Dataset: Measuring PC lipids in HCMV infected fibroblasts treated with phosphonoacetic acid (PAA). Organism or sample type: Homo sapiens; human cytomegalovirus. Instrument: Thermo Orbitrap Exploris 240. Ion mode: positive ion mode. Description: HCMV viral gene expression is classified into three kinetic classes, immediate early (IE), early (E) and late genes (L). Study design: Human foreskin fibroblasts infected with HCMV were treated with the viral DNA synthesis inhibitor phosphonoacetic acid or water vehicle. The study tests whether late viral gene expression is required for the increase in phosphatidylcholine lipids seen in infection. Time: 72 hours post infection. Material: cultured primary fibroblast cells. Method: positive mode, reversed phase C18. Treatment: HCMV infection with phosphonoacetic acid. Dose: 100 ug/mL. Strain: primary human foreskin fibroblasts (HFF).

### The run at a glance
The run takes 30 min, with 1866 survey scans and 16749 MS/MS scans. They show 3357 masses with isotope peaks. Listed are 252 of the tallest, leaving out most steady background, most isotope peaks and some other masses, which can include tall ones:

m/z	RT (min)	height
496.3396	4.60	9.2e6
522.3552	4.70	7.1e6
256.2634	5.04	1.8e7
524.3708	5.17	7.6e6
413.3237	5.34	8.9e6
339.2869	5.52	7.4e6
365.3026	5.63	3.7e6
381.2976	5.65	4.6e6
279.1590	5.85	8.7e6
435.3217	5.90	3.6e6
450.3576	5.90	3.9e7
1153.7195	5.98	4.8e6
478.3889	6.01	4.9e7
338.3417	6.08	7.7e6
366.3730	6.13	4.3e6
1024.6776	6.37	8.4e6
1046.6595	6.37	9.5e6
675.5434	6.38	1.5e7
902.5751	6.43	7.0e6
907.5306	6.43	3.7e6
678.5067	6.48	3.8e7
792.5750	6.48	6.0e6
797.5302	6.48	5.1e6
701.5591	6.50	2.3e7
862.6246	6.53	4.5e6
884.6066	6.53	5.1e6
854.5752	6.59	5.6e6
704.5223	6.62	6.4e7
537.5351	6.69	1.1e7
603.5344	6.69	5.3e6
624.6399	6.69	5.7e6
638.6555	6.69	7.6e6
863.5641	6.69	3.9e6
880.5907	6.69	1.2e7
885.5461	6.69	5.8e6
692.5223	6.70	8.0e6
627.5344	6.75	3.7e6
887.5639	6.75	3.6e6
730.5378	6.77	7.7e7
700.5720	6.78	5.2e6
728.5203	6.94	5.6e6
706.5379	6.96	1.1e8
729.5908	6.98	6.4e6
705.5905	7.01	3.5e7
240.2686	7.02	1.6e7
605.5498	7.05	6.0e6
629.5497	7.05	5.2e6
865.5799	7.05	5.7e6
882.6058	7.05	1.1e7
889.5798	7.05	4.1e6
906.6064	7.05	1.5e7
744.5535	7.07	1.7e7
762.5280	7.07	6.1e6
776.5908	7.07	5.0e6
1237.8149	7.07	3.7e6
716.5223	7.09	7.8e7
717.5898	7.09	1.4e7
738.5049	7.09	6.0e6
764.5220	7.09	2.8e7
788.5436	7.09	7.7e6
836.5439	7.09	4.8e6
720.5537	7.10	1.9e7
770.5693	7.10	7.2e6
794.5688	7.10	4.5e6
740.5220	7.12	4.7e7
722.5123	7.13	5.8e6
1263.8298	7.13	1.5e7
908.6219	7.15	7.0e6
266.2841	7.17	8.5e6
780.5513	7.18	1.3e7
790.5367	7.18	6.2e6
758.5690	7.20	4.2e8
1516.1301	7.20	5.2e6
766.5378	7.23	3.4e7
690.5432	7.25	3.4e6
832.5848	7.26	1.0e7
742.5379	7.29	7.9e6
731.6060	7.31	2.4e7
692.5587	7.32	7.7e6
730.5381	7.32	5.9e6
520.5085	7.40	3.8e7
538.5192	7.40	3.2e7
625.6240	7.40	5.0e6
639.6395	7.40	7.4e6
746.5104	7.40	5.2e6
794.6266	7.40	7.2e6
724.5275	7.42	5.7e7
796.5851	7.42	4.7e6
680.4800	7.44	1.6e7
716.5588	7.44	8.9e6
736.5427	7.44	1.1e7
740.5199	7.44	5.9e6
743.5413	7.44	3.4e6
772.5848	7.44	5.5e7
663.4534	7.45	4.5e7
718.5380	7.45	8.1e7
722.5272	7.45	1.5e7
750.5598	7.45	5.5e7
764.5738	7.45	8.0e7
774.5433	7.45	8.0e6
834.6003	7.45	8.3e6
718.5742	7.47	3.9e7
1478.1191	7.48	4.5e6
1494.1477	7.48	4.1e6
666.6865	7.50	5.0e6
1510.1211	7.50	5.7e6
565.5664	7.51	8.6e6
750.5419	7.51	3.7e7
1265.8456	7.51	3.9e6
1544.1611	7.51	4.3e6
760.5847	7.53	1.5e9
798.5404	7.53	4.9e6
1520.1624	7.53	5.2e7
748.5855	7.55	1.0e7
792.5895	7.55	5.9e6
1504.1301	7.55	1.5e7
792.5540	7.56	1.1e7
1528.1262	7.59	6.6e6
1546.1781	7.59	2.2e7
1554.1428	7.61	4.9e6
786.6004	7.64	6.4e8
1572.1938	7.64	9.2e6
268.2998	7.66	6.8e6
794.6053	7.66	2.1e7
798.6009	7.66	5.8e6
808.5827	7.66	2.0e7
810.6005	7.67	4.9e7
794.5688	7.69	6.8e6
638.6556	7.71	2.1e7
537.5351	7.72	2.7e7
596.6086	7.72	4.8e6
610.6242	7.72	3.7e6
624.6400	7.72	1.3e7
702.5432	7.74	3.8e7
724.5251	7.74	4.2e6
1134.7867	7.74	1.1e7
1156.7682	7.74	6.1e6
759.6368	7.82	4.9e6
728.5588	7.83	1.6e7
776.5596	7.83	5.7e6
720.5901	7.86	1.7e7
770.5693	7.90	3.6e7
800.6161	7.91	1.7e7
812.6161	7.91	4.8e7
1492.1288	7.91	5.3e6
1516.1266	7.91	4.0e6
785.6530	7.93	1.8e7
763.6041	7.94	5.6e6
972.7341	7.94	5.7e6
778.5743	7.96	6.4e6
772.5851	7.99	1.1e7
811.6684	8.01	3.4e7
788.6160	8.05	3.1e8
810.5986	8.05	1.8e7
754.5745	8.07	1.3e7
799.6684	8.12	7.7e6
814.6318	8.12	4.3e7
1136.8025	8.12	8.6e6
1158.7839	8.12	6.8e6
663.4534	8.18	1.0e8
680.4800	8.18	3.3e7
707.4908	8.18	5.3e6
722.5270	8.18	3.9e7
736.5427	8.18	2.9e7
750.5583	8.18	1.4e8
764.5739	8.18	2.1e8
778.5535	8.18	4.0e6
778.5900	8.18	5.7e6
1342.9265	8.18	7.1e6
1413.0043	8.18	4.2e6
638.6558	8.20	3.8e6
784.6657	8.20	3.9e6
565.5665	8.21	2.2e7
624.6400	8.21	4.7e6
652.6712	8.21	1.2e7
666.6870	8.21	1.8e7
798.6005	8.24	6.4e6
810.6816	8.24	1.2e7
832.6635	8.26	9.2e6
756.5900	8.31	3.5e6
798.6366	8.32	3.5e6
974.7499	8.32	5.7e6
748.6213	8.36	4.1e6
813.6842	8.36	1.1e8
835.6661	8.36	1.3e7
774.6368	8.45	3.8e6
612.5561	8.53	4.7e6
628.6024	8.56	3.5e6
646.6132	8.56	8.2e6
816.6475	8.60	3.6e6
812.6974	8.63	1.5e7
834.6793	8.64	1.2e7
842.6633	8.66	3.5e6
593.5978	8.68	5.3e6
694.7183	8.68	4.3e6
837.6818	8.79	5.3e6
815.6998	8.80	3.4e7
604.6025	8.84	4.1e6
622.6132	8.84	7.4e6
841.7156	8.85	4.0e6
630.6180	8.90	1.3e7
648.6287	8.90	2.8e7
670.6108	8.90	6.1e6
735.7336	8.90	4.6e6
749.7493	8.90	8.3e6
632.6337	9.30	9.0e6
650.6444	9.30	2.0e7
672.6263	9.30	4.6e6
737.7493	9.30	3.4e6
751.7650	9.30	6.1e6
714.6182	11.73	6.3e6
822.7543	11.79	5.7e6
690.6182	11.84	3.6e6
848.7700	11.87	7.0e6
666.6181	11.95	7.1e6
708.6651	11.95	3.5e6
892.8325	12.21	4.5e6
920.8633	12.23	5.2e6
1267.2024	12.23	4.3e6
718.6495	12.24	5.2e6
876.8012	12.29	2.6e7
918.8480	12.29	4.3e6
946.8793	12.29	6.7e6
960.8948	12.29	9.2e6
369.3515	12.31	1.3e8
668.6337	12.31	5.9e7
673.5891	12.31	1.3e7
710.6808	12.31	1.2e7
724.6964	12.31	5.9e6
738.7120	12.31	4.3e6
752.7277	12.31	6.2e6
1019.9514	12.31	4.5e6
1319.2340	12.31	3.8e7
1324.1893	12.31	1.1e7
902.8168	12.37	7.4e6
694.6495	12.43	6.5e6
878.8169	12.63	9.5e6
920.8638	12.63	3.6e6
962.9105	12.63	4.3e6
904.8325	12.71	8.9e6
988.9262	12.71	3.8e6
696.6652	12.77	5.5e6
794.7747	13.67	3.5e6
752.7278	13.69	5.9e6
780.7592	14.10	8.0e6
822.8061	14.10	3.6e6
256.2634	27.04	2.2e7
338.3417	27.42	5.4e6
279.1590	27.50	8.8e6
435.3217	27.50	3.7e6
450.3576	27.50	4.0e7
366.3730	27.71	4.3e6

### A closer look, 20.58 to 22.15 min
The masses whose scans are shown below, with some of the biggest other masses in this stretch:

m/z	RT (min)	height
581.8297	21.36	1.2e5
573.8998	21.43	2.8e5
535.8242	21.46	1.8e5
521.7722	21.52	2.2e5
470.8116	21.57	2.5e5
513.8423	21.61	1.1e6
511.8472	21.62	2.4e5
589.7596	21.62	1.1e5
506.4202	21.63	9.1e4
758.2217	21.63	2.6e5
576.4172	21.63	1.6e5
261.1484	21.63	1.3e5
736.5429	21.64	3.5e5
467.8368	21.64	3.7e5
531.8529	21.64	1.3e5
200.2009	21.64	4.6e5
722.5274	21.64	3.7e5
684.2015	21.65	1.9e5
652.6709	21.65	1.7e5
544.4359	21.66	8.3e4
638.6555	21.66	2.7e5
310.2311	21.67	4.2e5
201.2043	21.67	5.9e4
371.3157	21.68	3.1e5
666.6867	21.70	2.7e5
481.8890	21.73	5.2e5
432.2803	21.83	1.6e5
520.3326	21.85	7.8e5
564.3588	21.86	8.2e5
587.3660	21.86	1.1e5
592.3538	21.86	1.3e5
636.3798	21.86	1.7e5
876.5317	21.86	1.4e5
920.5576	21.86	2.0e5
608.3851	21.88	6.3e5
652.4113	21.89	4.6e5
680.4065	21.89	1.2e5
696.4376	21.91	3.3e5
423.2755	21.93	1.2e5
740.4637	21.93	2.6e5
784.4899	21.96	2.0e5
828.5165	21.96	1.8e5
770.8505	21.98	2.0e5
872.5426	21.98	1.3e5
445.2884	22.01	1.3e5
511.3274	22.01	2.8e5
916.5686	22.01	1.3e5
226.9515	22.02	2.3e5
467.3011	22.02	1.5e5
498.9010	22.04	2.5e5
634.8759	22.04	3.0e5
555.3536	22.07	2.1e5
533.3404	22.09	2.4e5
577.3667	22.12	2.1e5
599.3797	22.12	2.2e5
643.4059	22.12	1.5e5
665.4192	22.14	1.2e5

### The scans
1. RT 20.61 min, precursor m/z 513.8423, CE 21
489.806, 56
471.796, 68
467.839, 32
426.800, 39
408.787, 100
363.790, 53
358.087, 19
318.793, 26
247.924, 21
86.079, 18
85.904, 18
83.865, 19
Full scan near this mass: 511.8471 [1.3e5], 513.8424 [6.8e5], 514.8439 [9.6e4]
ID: Reads as inorganic or metal-containing ion. Estimated probability 0.80.

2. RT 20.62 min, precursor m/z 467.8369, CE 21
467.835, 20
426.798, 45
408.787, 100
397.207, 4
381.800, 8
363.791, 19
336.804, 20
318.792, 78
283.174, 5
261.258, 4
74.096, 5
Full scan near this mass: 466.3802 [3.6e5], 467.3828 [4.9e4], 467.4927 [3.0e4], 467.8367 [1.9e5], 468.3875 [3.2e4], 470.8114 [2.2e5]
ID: Reads as inorganic or metal-containing ion. Estimated probability 0.80.

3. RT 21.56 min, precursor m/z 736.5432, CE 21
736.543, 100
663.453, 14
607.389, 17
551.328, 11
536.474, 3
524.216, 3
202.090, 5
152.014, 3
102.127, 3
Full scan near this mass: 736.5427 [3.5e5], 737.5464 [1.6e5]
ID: Best ion formula, uncertain: C51H71NNaO+. This scan alone may not settle the call. Estimated probability 0.81.
Peaks:
  102.127 C6H16N+
  551.328 C39H44NaO+
  663.453 C47H60NaO+ loss of C4H11N
  736.543 C51H71NNaO+ precursor

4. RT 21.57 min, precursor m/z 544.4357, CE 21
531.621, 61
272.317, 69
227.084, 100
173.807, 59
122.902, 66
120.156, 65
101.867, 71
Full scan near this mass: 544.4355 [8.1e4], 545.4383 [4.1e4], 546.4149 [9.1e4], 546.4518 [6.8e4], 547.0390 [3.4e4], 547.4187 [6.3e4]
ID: Best ion formula, uncertain: C34H58NO4+. This scan alone may not settle the call.

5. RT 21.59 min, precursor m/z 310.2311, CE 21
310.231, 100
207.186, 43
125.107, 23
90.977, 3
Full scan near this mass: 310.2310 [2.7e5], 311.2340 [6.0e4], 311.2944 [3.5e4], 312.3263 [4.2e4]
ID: Best ion formula, uncertain: C17H32N3S+. Estimated probability 0.56.
Peaks:
  125.107 C7H13N2+
  207.186 C13H23N2+
  310.231 C17H32N3S+ precursor
Structure candidates for C17H31N3S [M+H]+, most likely first:
  N,N'-dicyclohexylthiomorpholine-4-carboximidamide, C1CCC(N=C(NC2CCCCC2)N2CCSCC2)CC1, p=46%
  not listed, p=54%

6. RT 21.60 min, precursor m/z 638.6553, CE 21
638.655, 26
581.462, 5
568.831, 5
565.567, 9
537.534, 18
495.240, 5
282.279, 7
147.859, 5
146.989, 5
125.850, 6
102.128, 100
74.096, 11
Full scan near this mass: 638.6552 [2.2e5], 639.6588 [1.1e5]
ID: Tentative formulas, best first: C40H84N3O2+ 0.38. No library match.

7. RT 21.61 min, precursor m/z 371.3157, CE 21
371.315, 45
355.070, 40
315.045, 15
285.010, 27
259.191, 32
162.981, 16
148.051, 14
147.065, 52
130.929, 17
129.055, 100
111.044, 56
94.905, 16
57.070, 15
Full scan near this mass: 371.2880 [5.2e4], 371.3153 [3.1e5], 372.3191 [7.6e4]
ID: Tentatively Di(2-ethylhexyl) adipate, CCCCC(CC)COC(=O)CCCCC(=O)OCC(CC)CCCC (C22H42O4, [M+H]+). Estimated probability 0.69. Likely class: Fatty Acyls.
Peaks:
  57.070 C4H9+
  111.044 C6H7O2+
  129.055 C6H9O3+
  147.065 C6H11O4+
  259.191 C14H27O4+
  371.315 C22H43O4+ precursor
Structure candidates for C22H42O4 [M+H]+, most likely first:
  Di(2-ethylhexyl) adipate, CCCCC(CC)COC(=O)CCCCC(=O)OCC(CC)CCCC, p=69%
  Dioctyl adipate, CCCCCCCCOC(=O)CCCCC(=O)OCCCCCCCC, p=7%
  not listed, p=24%

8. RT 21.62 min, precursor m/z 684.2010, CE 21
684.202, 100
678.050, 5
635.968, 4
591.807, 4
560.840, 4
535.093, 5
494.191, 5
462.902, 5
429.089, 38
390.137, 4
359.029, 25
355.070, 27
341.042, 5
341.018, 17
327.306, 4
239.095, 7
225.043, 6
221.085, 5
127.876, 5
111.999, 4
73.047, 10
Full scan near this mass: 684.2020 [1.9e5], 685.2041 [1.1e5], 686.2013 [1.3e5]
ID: Reads as siloxane background ion. Estimated probability 0.95.

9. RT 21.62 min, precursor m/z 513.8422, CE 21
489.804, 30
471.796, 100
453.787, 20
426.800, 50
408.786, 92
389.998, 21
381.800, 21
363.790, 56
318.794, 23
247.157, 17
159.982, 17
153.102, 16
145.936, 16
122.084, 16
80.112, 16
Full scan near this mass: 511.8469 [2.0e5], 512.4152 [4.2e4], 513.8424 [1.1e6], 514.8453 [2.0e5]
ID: Reads as inorganic or metal-containing ion. Estimated probability 0.80.

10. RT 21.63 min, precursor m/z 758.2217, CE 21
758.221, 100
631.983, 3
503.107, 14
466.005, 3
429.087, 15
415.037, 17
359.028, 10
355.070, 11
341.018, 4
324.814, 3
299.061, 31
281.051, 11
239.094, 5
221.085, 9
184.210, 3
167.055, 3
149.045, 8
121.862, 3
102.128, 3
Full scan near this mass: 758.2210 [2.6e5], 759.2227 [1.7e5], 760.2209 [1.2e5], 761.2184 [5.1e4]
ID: Formula: undetermined. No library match.

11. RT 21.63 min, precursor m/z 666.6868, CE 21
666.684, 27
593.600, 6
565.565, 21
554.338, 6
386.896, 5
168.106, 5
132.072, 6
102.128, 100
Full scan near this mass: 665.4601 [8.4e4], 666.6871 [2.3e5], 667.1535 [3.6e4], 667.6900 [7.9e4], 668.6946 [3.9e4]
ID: Tentative formulas, best first: C42H88N3O2+ 0.39. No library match.

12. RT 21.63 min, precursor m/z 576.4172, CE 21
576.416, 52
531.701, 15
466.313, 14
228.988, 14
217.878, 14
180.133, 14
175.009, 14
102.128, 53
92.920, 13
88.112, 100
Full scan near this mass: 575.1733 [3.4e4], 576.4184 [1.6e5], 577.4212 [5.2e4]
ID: Formula: undetermined. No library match.

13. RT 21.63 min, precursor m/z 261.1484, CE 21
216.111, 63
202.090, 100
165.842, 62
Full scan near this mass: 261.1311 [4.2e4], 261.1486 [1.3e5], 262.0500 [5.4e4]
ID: Best ion formula, uncertain: C16H21O3+. This scan alone may not settle the call.

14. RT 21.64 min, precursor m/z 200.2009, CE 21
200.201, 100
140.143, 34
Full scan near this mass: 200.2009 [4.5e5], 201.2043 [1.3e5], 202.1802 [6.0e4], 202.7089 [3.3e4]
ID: Likely formula C12H25NO ([M+H]+, ion C12H26NO+). Estimated probability 0.76.
Peaks:
  140.143 C9H18N+ loss of C3H8O
  200.201 C12H26NO+ precursor

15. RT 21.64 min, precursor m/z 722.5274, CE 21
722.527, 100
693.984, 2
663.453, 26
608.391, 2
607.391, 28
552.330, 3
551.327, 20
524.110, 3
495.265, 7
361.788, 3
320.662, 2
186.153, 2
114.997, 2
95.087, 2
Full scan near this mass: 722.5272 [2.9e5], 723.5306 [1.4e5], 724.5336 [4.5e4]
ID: Neutral losses: C3H9N to 663.453. Tentative formulas, best first: C45H73NO4P+ 0.24. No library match.

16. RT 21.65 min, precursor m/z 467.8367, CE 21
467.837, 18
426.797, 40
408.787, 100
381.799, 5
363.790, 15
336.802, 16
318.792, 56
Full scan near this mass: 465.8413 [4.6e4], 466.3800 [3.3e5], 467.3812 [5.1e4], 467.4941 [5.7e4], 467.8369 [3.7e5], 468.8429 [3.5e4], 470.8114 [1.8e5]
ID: Reads as inorganic or metal-containing ion. Estimated probability 0.80.

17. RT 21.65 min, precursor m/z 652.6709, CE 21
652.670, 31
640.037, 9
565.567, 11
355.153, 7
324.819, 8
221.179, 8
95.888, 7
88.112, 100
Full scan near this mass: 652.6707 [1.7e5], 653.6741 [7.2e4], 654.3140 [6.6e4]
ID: Tentative formulas, best first: C41H86N3O2+ 0.10. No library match.

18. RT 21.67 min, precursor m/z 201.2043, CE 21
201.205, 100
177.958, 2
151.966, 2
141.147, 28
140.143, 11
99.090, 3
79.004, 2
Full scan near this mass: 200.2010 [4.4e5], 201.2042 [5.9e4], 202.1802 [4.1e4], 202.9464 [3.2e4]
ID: Composition C12H26NO+; not identified further. The selected precursor is its M+1 isotope peak.

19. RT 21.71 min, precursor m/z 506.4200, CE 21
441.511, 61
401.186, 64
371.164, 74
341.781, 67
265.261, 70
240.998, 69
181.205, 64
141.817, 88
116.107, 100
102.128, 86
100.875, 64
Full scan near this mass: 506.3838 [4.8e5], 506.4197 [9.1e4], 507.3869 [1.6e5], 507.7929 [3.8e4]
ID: Best ion formula, uncertain: C31H56NO4+. Much of the strong signal is not assigned to this ion. The spectrum may be mixed.

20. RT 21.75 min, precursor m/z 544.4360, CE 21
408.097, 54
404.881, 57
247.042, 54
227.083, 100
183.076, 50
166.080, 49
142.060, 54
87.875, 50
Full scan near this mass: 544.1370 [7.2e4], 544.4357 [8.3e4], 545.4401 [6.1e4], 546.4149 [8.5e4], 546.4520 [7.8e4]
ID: Best ion formula, uncertain: C34H58NO4+. This scan alone may not settle the call.

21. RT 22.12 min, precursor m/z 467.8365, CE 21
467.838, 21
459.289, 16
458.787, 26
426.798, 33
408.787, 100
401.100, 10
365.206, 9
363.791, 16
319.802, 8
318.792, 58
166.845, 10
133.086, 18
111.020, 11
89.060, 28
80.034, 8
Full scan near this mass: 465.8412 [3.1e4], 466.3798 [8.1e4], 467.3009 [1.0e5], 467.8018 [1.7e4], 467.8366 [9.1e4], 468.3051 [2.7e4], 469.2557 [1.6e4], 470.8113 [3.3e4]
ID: Reads as inorganic or metal-containing ion. Estimated probability 0.80. The spectrum may be mixed.

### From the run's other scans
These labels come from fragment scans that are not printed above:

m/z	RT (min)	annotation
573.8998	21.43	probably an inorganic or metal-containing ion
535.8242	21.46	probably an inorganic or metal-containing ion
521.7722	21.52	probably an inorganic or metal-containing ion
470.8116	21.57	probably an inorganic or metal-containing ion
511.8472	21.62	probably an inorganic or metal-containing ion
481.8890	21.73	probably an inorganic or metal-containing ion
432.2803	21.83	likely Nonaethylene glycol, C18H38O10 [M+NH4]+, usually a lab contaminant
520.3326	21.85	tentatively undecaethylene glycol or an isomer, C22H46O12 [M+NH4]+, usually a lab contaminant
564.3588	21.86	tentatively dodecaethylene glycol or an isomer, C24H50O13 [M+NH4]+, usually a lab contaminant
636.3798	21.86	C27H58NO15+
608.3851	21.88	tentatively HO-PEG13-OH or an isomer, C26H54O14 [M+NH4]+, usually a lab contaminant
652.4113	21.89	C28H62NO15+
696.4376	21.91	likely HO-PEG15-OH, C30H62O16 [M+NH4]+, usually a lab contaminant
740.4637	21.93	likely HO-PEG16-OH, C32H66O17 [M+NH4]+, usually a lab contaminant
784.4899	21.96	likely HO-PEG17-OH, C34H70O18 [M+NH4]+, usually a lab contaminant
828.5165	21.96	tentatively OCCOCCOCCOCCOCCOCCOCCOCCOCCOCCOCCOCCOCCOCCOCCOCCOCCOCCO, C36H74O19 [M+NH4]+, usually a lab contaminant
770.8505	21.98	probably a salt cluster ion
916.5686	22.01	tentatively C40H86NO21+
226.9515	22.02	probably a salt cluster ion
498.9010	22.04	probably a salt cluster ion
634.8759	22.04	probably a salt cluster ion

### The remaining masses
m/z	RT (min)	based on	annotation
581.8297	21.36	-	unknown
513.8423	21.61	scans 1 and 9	probably an inorganic or metal-containing ion
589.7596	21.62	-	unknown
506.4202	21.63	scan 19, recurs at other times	tentatively C31H56NO4+ (the spectrum may be mixed) (perhaps background, or a peak's tail)
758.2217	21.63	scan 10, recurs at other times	unknown (perhaps background, or a peak's tail)
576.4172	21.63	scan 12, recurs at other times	unknown (perhaps background, or a peak's tail)
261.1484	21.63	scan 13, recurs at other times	tentatively C16H21O3+ (perhaps background, or a peak's tail)
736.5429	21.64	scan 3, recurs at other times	tentatively C51H71NNaO+ (perhaps background, or a peak's tail)
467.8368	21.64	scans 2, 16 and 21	probably an inorganic or metal-containing ion
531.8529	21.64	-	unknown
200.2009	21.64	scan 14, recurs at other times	probably C12H25NO [M+H]+ (perhaps background, or a peak's tail)
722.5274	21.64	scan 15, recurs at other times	unknown (perhaps background, or a peak's tail)
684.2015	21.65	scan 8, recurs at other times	probably a siloxane background ion (perhaps background, or a peak's tail)
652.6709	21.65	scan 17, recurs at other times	unknown (perhaps background, or a peak's tail)
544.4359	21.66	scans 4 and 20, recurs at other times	tentatively C34H58NO4+ (perhaps background, or a peak's tail)
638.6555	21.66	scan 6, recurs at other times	unknown (perhaps background, or a peak's tail)
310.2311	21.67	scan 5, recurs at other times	tentatively C17H32N3S+ (perhaps background, or a peak's tail)
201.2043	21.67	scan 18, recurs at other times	perhaps an isotope peak of C12H26NO+ (perhaps background, or a peak's tail)
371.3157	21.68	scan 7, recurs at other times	tentatively Di(2-ethylhexyl) adipate, C22H42O4 [M+H]+, usually a lab contaminant (perhaps background, or a peak's tail)
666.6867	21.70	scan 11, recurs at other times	unknown (perhaps background, or a peak's tail)
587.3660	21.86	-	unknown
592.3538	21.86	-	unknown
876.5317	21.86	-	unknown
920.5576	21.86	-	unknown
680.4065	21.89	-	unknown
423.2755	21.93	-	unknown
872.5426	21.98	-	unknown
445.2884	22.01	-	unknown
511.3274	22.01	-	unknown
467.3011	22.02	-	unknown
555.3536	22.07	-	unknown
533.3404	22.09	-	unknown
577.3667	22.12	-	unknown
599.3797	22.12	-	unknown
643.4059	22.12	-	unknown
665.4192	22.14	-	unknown